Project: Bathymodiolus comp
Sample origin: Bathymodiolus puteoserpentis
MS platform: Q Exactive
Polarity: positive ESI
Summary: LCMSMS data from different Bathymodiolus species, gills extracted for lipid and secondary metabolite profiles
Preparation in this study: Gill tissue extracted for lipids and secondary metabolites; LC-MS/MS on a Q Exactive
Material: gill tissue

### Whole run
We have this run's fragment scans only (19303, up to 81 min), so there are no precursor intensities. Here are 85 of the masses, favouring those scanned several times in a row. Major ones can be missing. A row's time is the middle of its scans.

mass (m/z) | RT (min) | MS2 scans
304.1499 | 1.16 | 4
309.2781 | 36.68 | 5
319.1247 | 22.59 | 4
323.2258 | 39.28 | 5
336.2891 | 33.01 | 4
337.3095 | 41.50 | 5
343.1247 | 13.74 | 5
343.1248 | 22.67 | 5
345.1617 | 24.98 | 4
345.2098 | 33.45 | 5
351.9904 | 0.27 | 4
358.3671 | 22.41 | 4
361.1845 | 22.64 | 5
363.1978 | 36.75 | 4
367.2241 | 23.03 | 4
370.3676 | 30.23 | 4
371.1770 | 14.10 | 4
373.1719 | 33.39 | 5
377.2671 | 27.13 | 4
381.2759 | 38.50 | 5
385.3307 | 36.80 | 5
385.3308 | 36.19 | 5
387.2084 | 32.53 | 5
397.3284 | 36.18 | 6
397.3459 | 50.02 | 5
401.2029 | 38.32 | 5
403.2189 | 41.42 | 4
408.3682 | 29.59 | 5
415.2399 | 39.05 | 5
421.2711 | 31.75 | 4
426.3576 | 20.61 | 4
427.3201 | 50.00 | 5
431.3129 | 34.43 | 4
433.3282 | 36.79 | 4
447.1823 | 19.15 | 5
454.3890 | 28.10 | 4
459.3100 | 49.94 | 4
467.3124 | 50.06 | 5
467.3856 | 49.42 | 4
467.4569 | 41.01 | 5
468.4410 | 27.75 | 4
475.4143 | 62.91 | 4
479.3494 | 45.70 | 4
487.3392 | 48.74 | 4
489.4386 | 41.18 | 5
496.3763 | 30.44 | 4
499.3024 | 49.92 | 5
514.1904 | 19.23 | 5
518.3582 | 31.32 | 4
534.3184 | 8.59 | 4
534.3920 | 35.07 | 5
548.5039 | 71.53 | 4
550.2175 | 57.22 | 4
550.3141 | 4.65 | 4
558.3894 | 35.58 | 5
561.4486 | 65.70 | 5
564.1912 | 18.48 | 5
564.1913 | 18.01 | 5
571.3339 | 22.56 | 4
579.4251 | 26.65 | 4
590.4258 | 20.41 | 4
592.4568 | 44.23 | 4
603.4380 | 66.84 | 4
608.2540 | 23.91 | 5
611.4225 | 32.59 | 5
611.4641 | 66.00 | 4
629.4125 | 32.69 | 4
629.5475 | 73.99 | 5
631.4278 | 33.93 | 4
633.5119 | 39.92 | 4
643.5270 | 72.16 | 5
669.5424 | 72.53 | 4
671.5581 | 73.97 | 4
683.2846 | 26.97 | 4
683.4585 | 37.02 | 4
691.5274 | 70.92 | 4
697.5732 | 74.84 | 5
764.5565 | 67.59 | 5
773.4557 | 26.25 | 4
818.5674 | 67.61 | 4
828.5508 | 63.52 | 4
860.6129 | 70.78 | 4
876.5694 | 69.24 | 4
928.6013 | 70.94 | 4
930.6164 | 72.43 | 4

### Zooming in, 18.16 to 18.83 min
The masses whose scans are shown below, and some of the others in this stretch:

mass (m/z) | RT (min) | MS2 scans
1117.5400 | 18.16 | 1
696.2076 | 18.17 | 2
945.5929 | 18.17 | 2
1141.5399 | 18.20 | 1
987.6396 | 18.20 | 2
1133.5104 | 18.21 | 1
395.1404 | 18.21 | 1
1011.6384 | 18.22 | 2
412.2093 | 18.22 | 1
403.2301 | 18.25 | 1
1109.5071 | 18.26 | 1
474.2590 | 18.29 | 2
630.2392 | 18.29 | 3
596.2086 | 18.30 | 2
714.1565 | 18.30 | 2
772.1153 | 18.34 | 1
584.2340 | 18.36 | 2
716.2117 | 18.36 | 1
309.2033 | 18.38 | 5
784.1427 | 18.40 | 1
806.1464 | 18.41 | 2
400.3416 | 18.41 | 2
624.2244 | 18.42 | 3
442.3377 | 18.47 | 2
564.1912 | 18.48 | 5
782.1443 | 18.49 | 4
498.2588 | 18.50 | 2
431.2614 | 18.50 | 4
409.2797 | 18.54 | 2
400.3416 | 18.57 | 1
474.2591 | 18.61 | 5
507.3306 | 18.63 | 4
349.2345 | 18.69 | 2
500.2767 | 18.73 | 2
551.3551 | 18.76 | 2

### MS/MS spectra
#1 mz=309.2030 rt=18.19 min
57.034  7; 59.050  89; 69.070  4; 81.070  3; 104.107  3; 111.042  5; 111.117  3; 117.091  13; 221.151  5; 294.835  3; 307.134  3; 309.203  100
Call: Tentatively 2,2,4-Trimethyl-1,3-pentadienol diisobutyrate, CC(C)C(=O)OCC(C)(C)C(OC(=O)C(C)C)C(C)C (C16H30O4, [M+Na]+).
Candidates for C16H30O4 [M+Na]+, with the chance of each: 2,2,4-Trimethyl-1,3-pentadienol diisobutyrate, CC(C)C(=O)OCC(C)(C)C(OC(=O)C(C)C)C(C)C, p=0.51; other, p=0.49

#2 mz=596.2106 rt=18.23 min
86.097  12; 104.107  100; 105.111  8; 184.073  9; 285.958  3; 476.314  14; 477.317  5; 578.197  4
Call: Formula candidates: C24H39NO14P+, score 0.62; C29H35NNaO11+, score 0.08. Small ions: 104.107 C5H14NO+, 86.097 C5H12N+. Often a marker: 104.107 (choline); isomers are possible.

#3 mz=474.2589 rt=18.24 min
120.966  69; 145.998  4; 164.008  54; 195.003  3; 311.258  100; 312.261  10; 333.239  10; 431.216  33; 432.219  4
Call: The ion is C21H42NNaO7P+.

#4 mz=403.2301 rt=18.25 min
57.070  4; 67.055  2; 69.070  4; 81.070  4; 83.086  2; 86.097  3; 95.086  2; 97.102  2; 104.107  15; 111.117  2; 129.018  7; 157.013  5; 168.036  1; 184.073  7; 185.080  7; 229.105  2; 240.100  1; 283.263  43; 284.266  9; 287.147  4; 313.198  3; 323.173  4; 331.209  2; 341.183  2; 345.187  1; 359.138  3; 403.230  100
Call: Small ions: 129.018 C5H5O4+, 104.107 C5H14NO+, 81.070 C6H9+, 69.070 C5H9+, 57.070 C4H9+. Often a marker: 104.107 (choline); isomers are possible.

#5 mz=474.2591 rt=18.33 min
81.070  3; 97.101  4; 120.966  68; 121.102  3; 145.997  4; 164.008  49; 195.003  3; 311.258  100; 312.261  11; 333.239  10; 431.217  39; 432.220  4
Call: C21H42NNaO7P+; most likely C21H42NO7P as [M+Na]+. No structure assigned. Likely class: Glycerophospholipids.

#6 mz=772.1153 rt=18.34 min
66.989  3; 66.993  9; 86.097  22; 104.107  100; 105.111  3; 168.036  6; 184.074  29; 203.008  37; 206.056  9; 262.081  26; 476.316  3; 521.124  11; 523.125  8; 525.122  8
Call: Small ions: 104.107 C5H14NO+, 86.097 C5H12N+. Often a marker: 104.107 (choline); isomers are possible.

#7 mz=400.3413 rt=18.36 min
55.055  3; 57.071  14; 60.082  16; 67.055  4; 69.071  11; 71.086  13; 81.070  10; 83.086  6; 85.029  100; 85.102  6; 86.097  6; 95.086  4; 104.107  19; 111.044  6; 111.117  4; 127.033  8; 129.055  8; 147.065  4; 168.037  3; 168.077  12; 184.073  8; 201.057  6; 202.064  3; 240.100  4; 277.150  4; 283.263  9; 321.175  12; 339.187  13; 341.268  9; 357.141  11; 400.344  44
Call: Fragment formulas: 104.107 C5H14NO+, 85.029 C4H5O2+. acylcarnitine; CAR 16:0; C23H45NO4; [M+H]+. Branching and the place of the chain on the backbone are not determined.

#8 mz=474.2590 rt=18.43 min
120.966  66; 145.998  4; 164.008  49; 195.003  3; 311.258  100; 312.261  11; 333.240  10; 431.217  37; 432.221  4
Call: Fragments: 431.217 C19H37NaO7P+, 311.258 C19H35O3+, 164.008 C2H8NNaO4P+. C21H42NNaO7P+; most likely C21H42NO7P as [M+Na]+. No structure assigned. Likely class: Glycerophospholipids.

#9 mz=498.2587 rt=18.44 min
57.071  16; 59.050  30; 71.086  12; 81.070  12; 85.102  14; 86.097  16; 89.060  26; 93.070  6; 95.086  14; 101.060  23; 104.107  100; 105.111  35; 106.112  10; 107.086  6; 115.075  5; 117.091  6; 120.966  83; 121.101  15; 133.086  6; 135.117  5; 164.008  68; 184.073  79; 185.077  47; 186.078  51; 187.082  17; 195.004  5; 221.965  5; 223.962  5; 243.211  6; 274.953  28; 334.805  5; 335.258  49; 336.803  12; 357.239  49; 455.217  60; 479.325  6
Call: Fragments: 455.217 C21H37NaO7P+, 335.258 C21H35O3+, 164.008 C2H8NNaO4P+, 104.107 C5H14NO+. The ion is C23H42NNaO7P+. Likely class: Glycerophospholipids.

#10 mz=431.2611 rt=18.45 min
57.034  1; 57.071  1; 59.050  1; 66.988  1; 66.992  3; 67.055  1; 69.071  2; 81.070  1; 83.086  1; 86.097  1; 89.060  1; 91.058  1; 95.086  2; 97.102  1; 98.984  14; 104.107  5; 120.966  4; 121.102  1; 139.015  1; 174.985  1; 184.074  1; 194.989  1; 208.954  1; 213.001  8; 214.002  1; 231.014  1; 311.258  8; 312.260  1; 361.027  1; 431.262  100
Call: The ion is C20H40NaO8+. This ion alone may not settle the call.

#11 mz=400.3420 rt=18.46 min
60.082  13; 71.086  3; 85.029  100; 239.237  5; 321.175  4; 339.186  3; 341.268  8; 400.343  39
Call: The ion is C23H46NO4+. Likely class: Fatty Acyls.

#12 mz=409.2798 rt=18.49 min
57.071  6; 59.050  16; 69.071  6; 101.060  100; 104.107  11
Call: The ion is C20H41O8+.
Candidates for C20H40O8 [M+H]+, with the chance of each: CC(=O)OCC(C)OCC(C)OCC(C)OCC(C)OCC(C)OCC(C)O (in silico), p=0.11; CC(=O)OC(C)COC(C)COC(C)COC(C)COC(C)COC(C)CO (in silico), p=0.08; other, p=0.81

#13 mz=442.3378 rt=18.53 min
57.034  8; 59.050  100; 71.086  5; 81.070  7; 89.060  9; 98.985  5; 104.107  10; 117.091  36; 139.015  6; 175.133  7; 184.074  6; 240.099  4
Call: PPG (7), CC(O)COC(C)COC(C)COC(C)COC(C)COC(C)COC(C)CO or a close isomer (C21H44O8, [M+NH4]+). Likely class: Organooxygen compounds.
Candidates for C21H44O8 [M+NH4]+, with the chance of each: PPG (7), CC(O)COC(C)COC(C)COC(C)COC(C)COC(C)COC(C)CO, p=0.33; CC(O)COCC(C)OCC(C)OCC(C)OCC(C)OCC(C)OCC(C)O, p=0.06; other, p=0.61

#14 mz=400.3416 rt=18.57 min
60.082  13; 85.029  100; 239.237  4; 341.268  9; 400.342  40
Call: Assigned product ions: 85.029 C4H5O2+, 60.082 C3H10N+. The ion is C23H46NO4+. Likely class: Fatty Acyls.

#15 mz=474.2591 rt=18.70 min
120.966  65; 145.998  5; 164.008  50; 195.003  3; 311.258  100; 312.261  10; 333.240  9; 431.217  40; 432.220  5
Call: Peaks explained: 431.217 C19H37NaO7P+, 311.258 C19H35O3+, 164.008 C2H8NNaO4P+. C21H42NNaO7P+; most likely C21H42NO7P as [M+Na]+. No structure assigned. Likely class: Glycerophospholipids.

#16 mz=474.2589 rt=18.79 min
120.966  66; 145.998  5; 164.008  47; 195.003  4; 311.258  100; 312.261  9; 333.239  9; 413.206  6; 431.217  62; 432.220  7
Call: The ion is C21H42NNaO7P+.

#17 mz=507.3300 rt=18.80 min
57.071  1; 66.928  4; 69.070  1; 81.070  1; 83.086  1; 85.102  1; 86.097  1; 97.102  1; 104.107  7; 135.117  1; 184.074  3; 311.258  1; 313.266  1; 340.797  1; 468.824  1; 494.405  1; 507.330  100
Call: Small ions: 135.117 C10H15+, 104.107 C5H14NO+, 83.086 C6H11+, 81.070 C6H9+, 69.070 C5H9+. Often a marker: 104.107 (choline); isomers are possible.

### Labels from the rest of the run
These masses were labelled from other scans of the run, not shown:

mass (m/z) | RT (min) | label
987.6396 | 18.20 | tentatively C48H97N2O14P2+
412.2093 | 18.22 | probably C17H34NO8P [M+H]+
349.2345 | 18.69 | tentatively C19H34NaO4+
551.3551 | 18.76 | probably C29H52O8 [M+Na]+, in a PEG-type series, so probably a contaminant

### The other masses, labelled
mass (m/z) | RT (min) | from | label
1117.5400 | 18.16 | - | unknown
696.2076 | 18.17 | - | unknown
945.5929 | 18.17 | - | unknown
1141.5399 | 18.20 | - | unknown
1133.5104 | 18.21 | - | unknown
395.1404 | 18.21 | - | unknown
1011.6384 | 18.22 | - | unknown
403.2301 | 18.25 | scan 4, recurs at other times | unknown (perhaps background, or a peak's tail)
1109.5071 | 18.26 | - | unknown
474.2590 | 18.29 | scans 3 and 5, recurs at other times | probably C21H42NO7P [M+Na]+ (perhaps background, or a peak's tail)
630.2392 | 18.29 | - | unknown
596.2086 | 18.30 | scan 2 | unknown
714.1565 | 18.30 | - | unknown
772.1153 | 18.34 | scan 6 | unknown
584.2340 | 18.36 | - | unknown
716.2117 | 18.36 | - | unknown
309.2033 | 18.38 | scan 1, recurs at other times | tentatively 2,2,4-Trimethyl-1,3-pentadienol diisobutyrate, C16H30O4 [M+Na]+, usually a lab contaminant (perhaps background, or a peak's tail)
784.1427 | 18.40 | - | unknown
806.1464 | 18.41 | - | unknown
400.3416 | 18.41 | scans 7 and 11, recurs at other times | CAR 16:0, C23H45NO4 [M+H]+ (perhaps background, or a peak's tail)
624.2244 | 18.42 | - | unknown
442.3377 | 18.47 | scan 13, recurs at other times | PPG (7) or an isomer, C21H44O8 [M+NH4]+, usually a lab contaminant (perhaps background, or a peak's tail)
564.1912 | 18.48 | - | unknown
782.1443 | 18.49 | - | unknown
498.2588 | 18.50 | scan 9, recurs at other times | C23H42NNaO7P+ (perhaps background, or a peak's tail)
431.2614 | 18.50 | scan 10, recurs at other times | probably C20H40NaO8+ (perhaps background, or a peak's tail)
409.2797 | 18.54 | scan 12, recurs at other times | C20H41O8+ (perhaps background, or a peak's tail)
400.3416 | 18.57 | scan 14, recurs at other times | C23H46NO4+ (perhaps background, or a peak's tail)
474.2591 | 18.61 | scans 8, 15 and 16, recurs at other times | probably C21H42NO7P [M+Na]+ (perhaps background, or a peak's tail)
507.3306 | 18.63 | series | likely an ethoxylated polymer, in a series with steps of C2H4O
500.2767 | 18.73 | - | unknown